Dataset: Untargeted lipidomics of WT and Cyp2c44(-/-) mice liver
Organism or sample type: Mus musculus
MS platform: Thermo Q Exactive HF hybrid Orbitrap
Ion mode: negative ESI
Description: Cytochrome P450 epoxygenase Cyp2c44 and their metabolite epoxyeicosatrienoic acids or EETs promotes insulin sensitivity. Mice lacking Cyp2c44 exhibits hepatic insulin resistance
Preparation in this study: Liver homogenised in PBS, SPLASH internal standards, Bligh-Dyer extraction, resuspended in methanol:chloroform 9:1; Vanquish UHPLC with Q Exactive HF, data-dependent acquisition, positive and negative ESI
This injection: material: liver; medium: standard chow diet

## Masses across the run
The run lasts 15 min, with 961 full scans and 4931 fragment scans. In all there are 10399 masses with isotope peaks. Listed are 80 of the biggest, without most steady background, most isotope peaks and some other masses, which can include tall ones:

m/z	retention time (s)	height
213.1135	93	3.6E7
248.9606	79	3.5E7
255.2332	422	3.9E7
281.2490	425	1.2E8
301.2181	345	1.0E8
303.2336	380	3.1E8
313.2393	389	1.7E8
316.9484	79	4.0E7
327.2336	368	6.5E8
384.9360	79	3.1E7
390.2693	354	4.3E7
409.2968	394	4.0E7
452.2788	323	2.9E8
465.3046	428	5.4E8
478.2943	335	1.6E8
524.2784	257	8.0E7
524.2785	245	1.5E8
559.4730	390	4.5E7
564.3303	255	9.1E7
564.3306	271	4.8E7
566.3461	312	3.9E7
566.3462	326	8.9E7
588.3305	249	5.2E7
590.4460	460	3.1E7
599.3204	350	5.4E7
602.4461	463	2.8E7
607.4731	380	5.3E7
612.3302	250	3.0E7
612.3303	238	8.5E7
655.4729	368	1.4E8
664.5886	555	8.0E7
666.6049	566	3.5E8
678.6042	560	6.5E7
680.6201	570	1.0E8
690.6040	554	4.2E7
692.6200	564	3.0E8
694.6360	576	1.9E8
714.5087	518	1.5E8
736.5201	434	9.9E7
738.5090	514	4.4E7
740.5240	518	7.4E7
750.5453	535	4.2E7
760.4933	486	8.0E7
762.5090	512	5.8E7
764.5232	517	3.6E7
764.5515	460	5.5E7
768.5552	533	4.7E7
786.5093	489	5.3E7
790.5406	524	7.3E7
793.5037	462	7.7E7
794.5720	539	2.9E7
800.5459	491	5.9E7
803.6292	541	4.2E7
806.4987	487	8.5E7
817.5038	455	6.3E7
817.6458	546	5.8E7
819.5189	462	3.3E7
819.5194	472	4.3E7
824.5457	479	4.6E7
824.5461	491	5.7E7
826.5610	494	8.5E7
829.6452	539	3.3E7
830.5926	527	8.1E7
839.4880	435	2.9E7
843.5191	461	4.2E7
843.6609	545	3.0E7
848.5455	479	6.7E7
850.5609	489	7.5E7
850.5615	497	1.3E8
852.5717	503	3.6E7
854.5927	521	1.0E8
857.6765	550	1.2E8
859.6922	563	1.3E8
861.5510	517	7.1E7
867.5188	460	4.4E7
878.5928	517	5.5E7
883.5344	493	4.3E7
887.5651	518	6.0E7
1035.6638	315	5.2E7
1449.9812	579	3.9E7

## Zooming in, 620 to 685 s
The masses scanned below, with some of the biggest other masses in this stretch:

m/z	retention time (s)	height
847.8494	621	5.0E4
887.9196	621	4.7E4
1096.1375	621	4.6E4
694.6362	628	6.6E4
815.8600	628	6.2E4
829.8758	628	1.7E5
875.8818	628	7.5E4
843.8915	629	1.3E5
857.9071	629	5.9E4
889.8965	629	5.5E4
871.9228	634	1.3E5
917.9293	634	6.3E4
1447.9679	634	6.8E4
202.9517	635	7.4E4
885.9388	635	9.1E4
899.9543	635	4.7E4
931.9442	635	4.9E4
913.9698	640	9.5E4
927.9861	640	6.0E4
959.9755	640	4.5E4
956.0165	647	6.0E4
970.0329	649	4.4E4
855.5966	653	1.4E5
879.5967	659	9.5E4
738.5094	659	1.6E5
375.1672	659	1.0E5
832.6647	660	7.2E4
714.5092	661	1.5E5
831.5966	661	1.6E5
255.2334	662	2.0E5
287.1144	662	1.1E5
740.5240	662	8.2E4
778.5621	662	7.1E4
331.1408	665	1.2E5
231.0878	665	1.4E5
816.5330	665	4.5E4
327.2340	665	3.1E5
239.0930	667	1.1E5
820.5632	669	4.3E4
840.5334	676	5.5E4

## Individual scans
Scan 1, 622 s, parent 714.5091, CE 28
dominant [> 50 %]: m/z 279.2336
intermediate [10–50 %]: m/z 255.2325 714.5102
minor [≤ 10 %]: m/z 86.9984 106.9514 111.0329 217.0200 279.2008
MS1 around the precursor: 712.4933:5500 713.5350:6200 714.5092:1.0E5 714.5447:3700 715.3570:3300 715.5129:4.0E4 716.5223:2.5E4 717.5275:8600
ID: C39H73NO8P-; most likely C39H74NO8P as [M-H]-. No structure assigned.
Peak formulas, by exact mass:
  255.2325: C16H31O2-
  279.2336: C18H31O2-
  714.5102: precursor

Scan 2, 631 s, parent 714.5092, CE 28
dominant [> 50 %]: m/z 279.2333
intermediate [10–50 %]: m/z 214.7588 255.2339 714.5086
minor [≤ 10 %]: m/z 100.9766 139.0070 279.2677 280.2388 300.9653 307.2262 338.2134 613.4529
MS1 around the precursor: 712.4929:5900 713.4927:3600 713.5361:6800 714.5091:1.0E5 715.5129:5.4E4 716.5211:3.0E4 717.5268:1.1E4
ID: Likely the lipid PE 34:2 (C39H74NO8P, [M-H]-). This scan alone may not settle the call.
Peak formulas, by exact mass:
  255.2339: C16H31O2-
  279.2333: C18H31O2-
  338.2134: C22H28NO2-
  714.5086: precursor

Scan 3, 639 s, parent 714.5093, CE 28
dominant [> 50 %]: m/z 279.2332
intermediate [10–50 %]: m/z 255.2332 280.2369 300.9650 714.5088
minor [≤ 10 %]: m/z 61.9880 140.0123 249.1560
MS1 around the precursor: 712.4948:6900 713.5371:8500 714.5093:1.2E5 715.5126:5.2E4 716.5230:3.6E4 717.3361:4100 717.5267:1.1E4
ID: Lipid: PE 16:0_18:2 (C39H74NO8P, [M-H]-).
Peak formulas, by exact mass:
  140.0123: C2H7NO4P-
  255.2332: C16H31O2-
  279.2332: C18H31O2-
  714.5088: precursor

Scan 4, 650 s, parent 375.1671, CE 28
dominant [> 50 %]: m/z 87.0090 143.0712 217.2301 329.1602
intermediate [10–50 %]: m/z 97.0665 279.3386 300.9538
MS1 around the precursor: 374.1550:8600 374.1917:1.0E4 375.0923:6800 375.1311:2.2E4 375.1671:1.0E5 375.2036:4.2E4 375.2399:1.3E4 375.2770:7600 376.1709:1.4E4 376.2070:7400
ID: Best ion formula, uncertain: C17H27O9-.
Peak formulas, by exact mass:
  87.0090: C3H3O3-
  97.0665: C6H9O-
  143.0712: C7H11O3-
  329.1602: C16H25O7- (CH2O2 lost)

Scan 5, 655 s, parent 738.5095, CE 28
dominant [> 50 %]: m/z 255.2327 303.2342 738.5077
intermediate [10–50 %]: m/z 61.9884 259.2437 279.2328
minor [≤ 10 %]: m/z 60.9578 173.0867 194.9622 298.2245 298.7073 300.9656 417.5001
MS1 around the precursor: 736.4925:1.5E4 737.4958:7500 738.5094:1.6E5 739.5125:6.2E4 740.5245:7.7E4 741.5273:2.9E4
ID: The ion is C41H73NO8P-. Likely class: Glycerophospholipids.
Peak formulas, by exact mass:
  255.2327: C16H31O2-
  259.2437: C19H31-
  279.2328: C18H31O2-
  303.2342: C20H31O2-
  738.5077: precursor

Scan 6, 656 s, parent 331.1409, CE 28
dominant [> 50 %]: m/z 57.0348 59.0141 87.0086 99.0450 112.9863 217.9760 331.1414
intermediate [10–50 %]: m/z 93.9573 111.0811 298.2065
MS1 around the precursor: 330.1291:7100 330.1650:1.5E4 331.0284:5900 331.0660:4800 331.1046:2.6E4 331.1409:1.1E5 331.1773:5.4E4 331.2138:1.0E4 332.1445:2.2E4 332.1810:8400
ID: The ion is C15H23O8-. This scan alone may not settle the call. The spectrum may be mixed.
Peak formulas, by exact mass:
  57.0348: C3H5O-
  59.0141: C2H3O2-
  87.0086: C3H3O3-
  99.0450: C5H7O2-
  111.0811: C7H11O-
  331.1414: precursor

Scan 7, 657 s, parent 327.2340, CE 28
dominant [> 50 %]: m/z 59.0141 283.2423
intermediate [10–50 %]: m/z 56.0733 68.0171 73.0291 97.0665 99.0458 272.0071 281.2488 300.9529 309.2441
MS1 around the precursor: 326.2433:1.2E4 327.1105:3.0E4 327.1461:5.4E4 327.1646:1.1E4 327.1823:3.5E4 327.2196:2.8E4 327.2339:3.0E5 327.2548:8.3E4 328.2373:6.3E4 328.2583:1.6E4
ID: The ion is C22H31O2-. May be an in-source fragment.

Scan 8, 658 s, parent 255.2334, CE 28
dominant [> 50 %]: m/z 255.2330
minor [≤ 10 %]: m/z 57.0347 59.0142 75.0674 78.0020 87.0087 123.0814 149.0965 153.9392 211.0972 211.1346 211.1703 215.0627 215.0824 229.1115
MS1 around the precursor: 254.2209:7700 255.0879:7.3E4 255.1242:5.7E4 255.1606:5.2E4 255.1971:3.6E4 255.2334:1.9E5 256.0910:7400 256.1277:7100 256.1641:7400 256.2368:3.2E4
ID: The ion is C16H31O2-. May be an in-source fragment. The spectrum may be mixed.

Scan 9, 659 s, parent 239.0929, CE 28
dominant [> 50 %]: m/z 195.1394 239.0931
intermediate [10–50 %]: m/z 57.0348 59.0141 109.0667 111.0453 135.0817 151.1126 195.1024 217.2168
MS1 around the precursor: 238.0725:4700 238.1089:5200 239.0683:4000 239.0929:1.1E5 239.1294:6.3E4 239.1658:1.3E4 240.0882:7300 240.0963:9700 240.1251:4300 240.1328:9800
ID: C12H15O5-; most likely C12H16O5 as [M-H]-. No structure assigned.
Structure candidates for C12H16O5 [M-H]-, most likely first:
  19% 3,4-dimethyl-5-carboxyethyl-2-furanpropanoic acid, Cc1c(CCC(=O)O)oc(CCC(=O)O)c1C
  13% CMPF, CCCc1oc(CCC(=O)O)c(C(=O)O)c1C
  5% 2-carboxyethyl-5-furanpentanoic acid, O=C(O)CCCCc1ccc(CCC(=O)O)o1
  63% something else
Peak formulas, by exact mass:
  57.0348: C3H5O- (C9H10O4 lost)
  59.0141: C2H3O2- (C10H12O3 lost)
  109.0667: C7H9O- (C5H6O4 lost)
  111.0453: C6H7O2- (C6H8O3 lost)
  135.0817: C9H11O- (C3H4O4 lost)
  151.1126: C10H15O- (C2O4 lost)
  195.1024: C11H15O3- (CO2 lost)
  239.0931: precursor

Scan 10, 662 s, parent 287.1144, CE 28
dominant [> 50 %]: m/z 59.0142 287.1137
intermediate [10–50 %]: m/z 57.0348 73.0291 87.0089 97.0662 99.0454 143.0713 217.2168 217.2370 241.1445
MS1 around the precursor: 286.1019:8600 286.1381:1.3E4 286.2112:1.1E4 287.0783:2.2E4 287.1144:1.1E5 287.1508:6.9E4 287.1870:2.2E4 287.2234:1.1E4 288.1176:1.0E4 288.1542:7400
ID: Best ion formula, uncertain: C13H19O7-. The spectrum may be mixed.
Peak formulas, by exact mass:
  57.0348: C3H5O-
  59.0142: C2H3O2-
  73.0291: C3H5O2-
  87.0089: C3H3O3-
  97.0662: C6H9O- (C7H10O6 lost)
  99.0454: C5H7O2- (C8H12O5 lost)
  143.0713: C7H11O3- (C6H8O4 lost)
  287.1137: precursor

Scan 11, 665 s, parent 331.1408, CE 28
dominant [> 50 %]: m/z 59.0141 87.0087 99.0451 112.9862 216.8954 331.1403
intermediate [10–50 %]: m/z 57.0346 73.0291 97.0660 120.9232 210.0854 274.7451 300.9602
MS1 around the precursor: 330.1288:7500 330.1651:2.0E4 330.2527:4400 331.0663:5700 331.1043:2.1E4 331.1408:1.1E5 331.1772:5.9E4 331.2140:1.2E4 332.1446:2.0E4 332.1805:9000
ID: Best ion formula, uncertain: C15H23O8-. This ion alone may not settle the call.
Peak formulas, by exact mass:
  57.0346: C3H5O-
  59.0141: C2H3O2-
  73.0291: C3H5O2-
  87.0087: C3H3O3-
  97.0660: C6H9O-
  99.0451: C5H7O2-
  331.1403: precursor

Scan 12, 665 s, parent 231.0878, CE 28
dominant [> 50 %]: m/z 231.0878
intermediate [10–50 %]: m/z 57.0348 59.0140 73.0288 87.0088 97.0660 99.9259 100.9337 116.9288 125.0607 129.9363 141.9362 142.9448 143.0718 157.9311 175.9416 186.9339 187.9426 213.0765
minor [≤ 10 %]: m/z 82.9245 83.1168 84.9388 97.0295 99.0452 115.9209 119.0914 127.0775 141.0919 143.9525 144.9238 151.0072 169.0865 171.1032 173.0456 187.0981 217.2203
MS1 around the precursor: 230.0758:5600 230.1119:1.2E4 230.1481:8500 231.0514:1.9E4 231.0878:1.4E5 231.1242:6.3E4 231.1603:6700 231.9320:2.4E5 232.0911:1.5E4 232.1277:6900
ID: The ion is C10H15O6-.

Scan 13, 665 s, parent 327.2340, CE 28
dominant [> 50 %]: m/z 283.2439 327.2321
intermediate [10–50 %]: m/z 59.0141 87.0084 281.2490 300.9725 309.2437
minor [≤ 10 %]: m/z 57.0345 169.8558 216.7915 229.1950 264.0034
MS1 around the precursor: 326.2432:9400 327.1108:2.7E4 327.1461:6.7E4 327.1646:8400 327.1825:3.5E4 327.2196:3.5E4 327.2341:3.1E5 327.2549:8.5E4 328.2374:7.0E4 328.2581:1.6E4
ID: The ion is C22H31O2-. May be an in-source fragment.

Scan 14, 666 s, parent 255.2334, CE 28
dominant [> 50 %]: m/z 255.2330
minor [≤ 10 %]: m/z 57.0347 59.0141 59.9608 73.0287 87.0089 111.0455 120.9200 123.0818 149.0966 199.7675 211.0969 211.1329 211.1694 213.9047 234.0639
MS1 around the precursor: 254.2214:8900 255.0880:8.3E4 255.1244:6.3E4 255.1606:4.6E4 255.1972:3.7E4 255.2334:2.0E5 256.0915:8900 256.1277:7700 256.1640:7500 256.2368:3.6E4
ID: The ion is C16H31O2-. This scan alone may not settle the call. The spectrum may be mixed.

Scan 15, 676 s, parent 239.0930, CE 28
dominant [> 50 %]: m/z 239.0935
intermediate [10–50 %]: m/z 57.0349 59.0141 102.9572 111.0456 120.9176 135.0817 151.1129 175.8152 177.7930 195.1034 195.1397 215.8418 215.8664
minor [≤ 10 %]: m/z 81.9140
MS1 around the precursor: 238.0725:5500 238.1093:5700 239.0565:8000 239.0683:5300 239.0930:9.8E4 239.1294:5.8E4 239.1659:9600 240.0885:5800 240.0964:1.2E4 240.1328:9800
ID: The ion is C12H15O5-. This scan alone may not settle the call.

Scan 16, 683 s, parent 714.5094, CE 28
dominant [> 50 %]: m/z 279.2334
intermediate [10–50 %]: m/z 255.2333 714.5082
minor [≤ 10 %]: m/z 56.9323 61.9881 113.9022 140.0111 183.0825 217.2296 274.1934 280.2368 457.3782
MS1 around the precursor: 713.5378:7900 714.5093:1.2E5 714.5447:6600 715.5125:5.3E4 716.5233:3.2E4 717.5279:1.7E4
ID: The fragments point to phosphatidylethanolamine: PE 16:0_18:2, C39H74NO8P, [M-H]-. Double-bond positions are not determined.
Peak formulas, by exact mass:
  255.2333: C16H31O2-
  279.2334: C18H31O2-
  714.5082: precursor

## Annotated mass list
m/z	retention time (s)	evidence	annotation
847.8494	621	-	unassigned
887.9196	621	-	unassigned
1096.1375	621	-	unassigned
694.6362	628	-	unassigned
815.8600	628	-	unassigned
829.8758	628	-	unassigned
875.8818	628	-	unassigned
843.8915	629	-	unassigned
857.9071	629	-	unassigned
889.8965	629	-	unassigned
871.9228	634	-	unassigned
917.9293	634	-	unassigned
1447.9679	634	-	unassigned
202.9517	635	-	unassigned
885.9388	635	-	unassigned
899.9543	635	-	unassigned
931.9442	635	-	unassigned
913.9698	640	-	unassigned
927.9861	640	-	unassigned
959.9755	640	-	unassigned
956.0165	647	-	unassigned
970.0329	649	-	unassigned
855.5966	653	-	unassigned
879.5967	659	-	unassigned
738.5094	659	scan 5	C41H73NO8P-
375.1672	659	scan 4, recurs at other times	tentatively C17H27O9- (perhaps background, or a peak's tail)
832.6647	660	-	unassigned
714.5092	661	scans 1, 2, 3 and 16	likely PE 34:2, C39H74NO8P [M-H]-
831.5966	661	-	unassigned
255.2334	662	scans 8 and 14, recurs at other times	probably C16H31O2- (the spectrum may be mixed) (perhaps background, or a peak's tail)
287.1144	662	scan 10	tentatively C13H19O7- (the spectrum may be mixed)
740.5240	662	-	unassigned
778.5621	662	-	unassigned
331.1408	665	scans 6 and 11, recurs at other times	probably C15H23O8- (the spectrum may be mixed) (perhaps background, or a peak's tail)
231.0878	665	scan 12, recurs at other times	probably C10H15O6- (perhaps background, or a peak's tail)
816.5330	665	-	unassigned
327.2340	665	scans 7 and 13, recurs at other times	probably C22H31O2- (perhaps background, or a peak's tail)
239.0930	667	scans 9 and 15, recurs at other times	probably C12H16O5 [M-H]- (perhaps background, or a peak's tail)
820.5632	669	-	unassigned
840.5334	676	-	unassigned